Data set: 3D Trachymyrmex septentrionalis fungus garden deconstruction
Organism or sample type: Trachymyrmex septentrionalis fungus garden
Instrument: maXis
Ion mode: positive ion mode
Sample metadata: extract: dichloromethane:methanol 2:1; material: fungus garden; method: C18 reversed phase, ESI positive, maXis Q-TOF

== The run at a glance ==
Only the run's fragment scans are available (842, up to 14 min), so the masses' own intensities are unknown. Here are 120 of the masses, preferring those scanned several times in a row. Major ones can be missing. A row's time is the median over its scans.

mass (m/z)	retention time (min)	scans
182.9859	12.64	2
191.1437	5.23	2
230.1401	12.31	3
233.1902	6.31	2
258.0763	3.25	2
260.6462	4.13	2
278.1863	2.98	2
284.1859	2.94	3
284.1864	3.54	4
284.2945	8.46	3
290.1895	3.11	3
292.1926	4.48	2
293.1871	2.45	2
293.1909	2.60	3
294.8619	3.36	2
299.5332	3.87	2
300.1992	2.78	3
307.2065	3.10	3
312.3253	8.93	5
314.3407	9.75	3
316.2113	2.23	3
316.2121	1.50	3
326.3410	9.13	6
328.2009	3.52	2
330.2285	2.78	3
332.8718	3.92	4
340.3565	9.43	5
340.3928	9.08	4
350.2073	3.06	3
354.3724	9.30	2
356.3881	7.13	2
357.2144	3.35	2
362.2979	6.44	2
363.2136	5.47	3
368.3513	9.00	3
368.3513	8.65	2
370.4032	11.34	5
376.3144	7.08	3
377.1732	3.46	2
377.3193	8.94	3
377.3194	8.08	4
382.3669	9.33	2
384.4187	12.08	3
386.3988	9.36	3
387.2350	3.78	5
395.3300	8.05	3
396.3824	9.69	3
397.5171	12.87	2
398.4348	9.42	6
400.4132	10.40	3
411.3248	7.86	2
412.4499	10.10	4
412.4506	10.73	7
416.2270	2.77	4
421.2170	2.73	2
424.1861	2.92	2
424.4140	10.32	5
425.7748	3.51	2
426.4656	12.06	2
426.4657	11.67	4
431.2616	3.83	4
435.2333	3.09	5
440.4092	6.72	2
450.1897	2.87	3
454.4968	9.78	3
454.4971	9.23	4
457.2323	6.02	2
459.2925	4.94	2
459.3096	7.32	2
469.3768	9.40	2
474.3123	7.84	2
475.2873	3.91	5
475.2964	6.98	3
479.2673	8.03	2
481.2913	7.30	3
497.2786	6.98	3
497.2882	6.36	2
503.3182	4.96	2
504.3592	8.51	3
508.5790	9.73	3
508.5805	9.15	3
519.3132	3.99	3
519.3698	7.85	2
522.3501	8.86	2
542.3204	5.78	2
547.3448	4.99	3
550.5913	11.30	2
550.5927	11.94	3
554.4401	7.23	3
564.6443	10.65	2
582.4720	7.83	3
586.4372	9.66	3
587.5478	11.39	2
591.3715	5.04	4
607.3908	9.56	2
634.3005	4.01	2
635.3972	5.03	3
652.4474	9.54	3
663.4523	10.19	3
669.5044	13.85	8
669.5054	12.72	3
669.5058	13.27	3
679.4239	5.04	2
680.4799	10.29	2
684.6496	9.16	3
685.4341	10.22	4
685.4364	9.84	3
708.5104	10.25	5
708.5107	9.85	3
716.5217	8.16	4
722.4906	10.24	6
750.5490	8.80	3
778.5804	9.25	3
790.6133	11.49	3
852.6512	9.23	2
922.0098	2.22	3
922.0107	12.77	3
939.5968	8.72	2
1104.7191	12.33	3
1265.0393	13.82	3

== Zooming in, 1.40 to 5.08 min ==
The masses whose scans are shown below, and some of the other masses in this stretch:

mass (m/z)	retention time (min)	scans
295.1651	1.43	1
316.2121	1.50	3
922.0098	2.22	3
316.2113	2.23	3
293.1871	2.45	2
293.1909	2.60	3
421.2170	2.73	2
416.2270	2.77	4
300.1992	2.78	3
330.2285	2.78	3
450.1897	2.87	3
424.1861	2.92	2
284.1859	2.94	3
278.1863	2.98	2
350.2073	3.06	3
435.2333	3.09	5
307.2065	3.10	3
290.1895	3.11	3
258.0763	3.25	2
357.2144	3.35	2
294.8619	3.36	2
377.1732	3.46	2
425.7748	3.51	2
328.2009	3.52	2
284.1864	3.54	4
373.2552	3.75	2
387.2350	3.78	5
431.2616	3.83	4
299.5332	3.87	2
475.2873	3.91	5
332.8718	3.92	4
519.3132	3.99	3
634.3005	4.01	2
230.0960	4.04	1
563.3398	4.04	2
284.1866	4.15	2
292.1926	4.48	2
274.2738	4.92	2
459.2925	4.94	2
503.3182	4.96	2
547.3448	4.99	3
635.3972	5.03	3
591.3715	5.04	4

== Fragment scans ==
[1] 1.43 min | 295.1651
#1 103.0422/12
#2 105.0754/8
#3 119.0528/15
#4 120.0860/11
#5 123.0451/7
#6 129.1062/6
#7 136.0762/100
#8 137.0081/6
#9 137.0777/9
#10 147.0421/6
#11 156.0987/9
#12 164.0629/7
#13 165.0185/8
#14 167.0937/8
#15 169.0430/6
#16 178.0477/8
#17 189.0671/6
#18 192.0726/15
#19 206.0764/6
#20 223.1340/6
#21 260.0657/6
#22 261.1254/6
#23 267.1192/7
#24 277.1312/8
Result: C15H23N2O4+; most likely C15H22N2O4 as [M+H]+. No structure assigned. Confidence 0.98. Likely class: Carboxylic acids and derivatives.
Peak assignments:
103.0422 C7H5N+•
123.0451 C7H7O2+
136.0762 C8H10NO+
165.0185 C8H5O4+
223.1340 C13H19O3+
261.1254 C14H17N2O3+
Ranked candidates for C15H22N2O4 [M+H]+:
H-Tyr-Leu-OH, CC(C)CC(NC(=O)C(N)Cc1ccc(O)cc1)C(=O)O, p=6%
CCCCC(NC(=O)C(N)Cc1ccc(O)cc1)C(=O)O, p=4%
H-Tyr-Ile-OH, CCC(C)C(NC(=O)C(N)Cc1ccc(O)cc1)C(=O)O, p=4%
something else, p=86%

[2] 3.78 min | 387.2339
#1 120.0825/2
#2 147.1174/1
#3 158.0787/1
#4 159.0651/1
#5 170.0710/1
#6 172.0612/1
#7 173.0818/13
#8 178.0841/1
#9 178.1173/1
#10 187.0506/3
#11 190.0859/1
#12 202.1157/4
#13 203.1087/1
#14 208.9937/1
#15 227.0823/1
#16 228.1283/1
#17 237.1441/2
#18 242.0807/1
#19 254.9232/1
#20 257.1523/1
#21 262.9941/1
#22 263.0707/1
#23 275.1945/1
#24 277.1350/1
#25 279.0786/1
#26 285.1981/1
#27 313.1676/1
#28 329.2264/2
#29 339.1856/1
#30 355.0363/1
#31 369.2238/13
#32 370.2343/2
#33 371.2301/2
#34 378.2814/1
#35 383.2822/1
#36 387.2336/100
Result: Precursor loses H2O to 369.2238. By mass alone: 147.1174 C11H15+.

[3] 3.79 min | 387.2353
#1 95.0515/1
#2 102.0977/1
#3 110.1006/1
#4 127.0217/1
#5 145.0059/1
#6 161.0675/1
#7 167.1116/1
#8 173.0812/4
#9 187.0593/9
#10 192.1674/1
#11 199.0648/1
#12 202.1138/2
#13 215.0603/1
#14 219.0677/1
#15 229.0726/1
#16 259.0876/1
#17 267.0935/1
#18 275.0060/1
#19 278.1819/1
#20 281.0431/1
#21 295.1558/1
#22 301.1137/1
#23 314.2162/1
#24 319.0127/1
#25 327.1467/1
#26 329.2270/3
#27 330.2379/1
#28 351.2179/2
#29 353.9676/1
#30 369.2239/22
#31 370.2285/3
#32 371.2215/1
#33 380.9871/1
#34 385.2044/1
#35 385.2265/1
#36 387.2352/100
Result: C18H36NaO7+; most likely C18H36O7 as [M+Na]+. No structure assigned. This scan alone may not settle the call. Confidence 0.92.
Peak assignments:
173.0812 C8H13O4+
187.0593 C6H12NaO5+
369.2239 C18H34NaO6+
387.2352 C18H36NaO7+ precursor
Ranked candidates for C18H36O7 [M+Na]+:
[(2R,3R,4R,5S)-2,3,4,5,6-pentahydroxyhexyl] dodecanoate, CCCCCCCCCCCC(=O)OCC(O)C(O)C(O)C(O)CO, p=14%
CCCCCCCCCCCC(=O)OC(CO)C(O)C(O)C(O)CO, p=13%
CCCCCCCCCCCC(=O)OC(C(O)CO)C(O)C(O)CO, p=5%
something else, p=68%

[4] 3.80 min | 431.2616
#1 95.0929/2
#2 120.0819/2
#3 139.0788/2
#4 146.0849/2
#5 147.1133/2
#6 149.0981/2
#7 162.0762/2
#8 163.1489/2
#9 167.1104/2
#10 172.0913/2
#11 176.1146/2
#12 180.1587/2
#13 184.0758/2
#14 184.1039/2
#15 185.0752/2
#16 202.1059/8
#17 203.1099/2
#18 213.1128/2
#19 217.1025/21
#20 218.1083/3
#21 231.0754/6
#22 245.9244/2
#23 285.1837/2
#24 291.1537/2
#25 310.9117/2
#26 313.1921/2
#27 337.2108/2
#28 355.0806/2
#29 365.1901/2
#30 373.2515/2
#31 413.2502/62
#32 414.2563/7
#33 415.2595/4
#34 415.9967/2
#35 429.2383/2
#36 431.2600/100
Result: C20H40NaO8+; most likely C20H40O8 as [M+Na]+. No structure assigned. This scan alone may not settle the call. Confidence 0.76.
Peak assignments:
413.2502 C20H38NaO7+
431.2600 C20H40NaO8+ precursor

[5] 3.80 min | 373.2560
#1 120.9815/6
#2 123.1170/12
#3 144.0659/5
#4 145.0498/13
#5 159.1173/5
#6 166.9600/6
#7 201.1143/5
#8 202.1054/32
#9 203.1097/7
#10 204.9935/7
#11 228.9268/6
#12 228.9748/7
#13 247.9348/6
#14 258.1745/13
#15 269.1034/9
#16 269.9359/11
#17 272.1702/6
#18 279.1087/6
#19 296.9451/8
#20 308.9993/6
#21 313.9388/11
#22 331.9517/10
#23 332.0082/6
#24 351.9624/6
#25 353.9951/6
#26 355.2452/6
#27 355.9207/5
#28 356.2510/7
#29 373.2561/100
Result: By mass alone: 159.1173 C12H15+, 144.0659 C6H10NO3+, 123.1170 C9H15+.

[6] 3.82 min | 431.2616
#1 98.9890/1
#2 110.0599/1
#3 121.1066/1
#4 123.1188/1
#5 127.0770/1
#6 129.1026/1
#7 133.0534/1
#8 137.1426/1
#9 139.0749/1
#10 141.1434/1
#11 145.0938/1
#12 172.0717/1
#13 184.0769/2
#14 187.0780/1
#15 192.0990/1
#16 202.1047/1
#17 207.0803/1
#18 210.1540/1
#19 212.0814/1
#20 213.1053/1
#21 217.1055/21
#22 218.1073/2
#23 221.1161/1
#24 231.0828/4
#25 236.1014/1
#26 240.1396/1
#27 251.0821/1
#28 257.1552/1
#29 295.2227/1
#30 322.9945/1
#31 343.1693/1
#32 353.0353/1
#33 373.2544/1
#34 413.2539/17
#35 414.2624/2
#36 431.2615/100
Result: C20H40NaO8+; most likely C20H40O8 as [M+Na]+. No structure assigned. Confidence 0.77.
Peak assignments:
217.1055 C8H18NaO5+
413.2539 C20H38NaO7+
431.2615 C20H40NaO8+ precursor

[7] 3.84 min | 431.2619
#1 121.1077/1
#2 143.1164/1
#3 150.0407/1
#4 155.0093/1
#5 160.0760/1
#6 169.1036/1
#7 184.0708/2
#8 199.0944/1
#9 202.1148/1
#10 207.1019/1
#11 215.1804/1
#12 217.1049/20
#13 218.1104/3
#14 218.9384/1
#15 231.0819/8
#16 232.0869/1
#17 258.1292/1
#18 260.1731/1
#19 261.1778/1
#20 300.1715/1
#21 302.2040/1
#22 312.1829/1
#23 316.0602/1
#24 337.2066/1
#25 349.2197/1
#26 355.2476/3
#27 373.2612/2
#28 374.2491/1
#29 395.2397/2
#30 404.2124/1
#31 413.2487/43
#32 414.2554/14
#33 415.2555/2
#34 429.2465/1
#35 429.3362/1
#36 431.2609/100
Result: Ion formula probably C20H40NaO8+. This scan alone may not settle the call.

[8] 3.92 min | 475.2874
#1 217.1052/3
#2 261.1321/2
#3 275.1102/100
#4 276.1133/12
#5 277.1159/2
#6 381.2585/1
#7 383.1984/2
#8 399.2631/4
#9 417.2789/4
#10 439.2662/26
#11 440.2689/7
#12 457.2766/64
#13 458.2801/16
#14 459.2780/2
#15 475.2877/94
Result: Precursor loses H2O to 457.2766, 2 H2O to 439.2662.

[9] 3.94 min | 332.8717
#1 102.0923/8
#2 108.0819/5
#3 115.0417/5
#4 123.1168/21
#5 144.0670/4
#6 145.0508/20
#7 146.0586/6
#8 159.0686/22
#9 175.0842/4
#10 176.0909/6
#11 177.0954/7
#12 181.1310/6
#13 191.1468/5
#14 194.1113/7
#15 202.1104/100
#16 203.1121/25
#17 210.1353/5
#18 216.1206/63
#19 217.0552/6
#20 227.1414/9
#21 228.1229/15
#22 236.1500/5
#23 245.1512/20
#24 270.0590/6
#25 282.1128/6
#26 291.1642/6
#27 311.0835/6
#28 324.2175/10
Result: By mass alone: 123.1168 C9H15+, 102.0923 C5H12NO+.

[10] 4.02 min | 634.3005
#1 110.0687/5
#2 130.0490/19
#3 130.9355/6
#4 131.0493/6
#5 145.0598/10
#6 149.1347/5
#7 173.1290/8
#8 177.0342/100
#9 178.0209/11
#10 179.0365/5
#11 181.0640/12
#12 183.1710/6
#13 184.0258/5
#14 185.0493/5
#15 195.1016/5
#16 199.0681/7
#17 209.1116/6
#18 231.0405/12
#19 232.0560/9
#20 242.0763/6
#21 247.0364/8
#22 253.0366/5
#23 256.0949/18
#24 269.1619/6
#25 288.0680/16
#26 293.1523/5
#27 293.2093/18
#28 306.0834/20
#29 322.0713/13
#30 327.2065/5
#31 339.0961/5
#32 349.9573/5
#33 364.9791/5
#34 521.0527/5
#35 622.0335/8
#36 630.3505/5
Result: Ion formula probably C28H48N3O11S+. This scan alone may not settle the call. Confidence 0.79.
Peak assignments:
131.0493 C9H7O+
173.1290 C8H17N2O2+
178.0209 C8H6N2OS+•
184.0258 C7H6NO5+
185.0493 C5H13O5S+
195.1016 C11H15O3+
209.1116 C11H17N2S+
231.0405 C11H7N2O4+
247.0364 C11H7N2O5+
253.0366 C11H9O7+
269.1619 C11H25O7+
293.2093 C13H29N2O5+
306.0834 C11H16NO9+
327.2065 C20H27N2O2+
339.0961 C22H15N2S+

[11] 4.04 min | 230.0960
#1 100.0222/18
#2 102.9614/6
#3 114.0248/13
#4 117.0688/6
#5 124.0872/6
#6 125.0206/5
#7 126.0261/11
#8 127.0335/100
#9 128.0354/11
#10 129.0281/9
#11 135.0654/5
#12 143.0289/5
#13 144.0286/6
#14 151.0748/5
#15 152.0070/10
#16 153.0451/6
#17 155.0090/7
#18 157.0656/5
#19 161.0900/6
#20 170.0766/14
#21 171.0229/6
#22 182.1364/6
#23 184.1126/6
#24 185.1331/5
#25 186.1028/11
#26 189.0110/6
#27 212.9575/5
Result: The ion is C9H16N3O2S+. Confidence 1.00.
Peak assignments:
100.0222 C4H6NS+
124.0872 C6H10N3+
126.0261 C5H6N2S+•
127.0335 C5H7N2S+
143.0289 C5H7N2OS+
171.0229 C6H7N2O2S+

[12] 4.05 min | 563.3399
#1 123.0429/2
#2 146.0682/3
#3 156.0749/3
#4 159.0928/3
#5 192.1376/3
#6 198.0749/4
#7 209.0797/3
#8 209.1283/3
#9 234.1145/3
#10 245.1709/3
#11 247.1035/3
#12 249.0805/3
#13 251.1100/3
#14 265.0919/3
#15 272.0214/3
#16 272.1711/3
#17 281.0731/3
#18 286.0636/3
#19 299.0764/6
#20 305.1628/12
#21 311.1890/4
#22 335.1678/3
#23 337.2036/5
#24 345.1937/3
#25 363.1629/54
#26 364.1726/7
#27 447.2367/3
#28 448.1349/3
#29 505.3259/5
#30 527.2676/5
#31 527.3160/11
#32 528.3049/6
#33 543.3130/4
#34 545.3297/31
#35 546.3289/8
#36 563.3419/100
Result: Precursor loses H2O to 545.3297, H2O + NH3 to 528.3049.

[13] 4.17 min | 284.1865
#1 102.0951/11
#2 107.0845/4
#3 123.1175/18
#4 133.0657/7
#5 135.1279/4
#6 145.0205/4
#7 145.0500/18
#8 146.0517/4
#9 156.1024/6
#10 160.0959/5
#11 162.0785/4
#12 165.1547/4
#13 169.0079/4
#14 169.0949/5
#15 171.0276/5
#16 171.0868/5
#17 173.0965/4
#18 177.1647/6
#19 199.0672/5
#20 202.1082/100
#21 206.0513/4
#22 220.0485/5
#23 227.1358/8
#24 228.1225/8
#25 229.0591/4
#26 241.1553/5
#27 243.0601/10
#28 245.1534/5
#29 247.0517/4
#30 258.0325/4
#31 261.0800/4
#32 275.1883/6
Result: Ion formula probably C15H26NO4+. Confidence 0.58.
Peak assignments:
123.1175 C9H15+
133.0657 C9H9O+
145.0500 C6H9O4+
156.1024 C8H14NO2+
173.0965 C12H13O+
177.1647 C13H21+
202.1082 C9H16NO4+
228.1225 C11H18NO4+

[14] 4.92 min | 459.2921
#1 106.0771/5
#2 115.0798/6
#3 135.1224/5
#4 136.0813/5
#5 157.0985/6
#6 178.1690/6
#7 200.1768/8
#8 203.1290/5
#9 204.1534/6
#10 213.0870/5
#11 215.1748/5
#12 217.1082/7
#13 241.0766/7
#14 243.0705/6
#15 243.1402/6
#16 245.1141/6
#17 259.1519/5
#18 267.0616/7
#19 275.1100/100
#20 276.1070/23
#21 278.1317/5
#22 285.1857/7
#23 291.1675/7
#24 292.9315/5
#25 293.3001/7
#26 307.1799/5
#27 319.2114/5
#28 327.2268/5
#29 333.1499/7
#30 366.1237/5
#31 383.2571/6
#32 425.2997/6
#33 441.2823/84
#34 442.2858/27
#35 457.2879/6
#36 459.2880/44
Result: C22H44NaO8+; most likely C22H44O8 as [M+Na]+. No structure assigned. This scan alone may not settle the call. Confidence 0.78.
Peak assignments:
203.1290 C10H19O4+
217.1082 C10H17O5+
243.1402 C16H19O2+
259.1519 C11H24NaO5+
275.1100 C10H20NaO7+
319.2114 C16H31O6+
441.2823 C22H42NaO7+

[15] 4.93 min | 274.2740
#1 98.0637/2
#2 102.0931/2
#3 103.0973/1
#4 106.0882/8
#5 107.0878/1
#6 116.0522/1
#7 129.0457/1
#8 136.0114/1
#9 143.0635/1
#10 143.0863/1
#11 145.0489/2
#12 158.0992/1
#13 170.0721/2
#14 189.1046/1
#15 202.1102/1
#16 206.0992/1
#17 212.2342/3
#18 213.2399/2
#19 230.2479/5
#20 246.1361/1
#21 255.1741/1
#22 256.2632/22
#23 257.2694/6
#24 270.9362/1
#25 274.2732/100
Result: The ion is C16H36NO2+. Confidence 0.99.
Peak assignments:
230.2479 C14H32NO+
256.2632 C16H34NO+
274.2732 C16H36NO2+ precursor
Ranked candidates:
Palmitic acid, CCCCCCCCCCCCCCCC(=O)O as [M+NH4]+, p=21%
Lauryldiethanolamine, CCCCCCCCCCCCN(CCO)CCO as [M+H]+, p=6%
something else, p=73%

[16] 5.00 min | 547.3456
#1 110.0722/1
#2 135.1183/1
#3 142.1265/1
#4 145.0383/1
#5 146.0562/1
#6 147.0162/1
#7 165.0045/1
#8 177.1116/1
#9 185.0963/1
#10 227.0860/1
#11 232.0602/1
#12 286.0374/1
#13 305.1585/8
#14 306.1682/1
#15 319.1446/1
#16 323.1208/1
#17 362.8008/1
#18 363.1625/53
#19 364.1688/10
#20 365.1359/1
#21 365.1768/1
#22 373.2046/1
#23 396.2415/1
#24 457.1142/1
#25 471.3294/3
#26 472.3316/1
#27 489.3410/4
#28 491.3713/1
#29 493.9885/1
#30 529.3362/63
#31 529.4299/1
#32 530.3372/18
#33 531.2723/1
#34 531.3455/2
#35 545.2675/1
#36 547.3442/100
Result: Precursor loses H2O to 529.3362.

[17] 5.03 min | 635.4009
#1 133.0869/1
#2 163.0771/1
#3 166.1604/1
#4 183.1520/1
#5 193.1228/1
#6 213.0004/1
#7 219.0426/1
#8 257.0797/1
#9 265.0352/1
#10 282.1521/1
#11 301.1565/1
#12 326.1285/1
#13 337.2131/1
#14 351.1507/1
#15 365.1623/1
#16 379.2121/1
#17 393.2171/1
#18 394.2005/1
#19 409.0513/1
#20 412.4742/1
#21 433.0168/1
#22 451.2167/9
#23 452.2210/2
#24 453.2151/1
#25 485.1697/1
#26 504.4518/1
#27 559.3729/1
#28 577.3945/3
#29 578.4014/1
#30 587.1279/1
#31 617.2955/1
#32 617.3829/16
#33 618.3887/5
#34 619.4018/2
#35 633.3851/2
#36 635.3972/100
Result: By mass alone: 166.1604 C11H20N+, 133.0869 C6H13O3+.

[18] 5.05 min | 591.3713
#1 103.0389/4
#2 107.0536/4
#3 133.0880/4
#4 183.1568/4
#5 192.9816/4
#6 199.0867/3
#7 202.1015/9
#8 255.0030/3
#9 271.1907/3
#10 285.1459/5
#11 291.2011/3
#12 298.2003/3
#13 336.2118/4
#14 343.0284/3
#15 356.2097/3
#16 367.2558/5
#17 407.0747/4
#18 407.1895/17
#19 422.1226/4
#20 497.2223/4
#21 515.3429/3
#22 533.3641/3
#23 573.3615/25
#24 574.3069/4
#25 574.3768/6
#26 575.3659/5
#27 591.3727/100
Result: Precursor loses H2O to 573.3615. By mass alone: 103.0389 C4H7O3+.

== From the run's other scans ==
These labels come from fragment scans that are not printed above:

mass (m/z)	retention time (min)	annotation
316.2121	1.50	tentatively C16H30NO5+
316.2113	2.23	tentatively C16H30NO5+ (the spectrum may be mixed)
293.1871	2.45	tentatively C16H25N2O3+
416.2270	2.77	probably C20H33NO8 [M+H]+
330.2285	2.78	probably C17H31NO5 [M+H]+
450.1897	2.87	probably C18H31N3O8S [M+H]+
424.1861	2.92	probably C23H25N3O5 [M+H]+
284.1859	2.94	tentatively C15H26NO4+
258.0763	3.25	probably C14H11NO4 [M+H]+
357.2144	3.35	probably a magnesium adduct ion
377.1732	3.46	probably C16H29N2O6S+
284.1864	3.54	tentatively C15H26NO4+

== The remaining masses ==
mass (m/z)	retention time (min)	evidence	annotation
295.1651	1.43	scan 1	probably C15H22N2O4 [M+H]+
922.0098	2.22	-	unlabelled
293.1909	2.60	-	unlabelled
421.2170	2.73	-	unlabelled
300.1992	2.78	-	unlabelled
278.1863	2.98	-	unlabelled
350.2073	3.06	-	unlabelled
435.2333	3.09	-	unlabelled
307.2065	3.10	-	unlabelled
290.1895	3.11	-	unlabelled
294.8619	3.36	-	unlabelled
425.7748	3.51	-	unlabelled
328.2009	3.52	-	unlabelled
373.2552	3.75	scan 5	unlabelled
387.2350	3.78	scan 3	probably C18H36O7 [M+Na]+, in a PEG-type series, so probably a contaminant
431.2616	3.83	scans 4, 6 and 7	probably C20H40O8 [M+Na]+, in a PEG-type series, so probably a contaminant
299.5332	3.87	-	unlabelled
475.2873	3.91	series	likely a PEG-type polymer or detergent, in a series 44.026 Da apart in neutral mass
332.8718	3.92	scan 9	unlabelled
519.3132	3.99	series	likely a PEG-type polymer or detergent, in a series 44.026 Da apart in neutral mass
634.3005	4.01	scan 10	tentatively C28H48N3O11S+
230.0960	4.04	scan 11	C9H16N3O2S+
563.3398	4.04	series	likely a PEG-type polymer or detergent, in a series 44.026 Da apart in neutral mass
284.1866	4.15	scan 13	tentatively C15H26NO4+
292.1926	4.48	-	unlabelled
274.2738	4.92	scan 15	C16H36NO2+
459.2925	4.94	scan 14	probably C22H44O8 [M+Na]+, in a PEG-type series, so probably a contaminant
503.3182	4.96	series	likely a PEG-type polymer or detergent, in a series 44.026 Da apart in neutral mass
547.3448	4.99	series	likely a PEG-type polymer or detergent, in a series 44.026 Da apart in neutral mass
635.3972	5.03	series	likely a PEG-type polymer or detergent, in a series 44.026 Da apart in neutral mass
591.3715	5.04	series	likely a PEG-type polymer or detergent, in a series 44.026 Da apart in neutral mass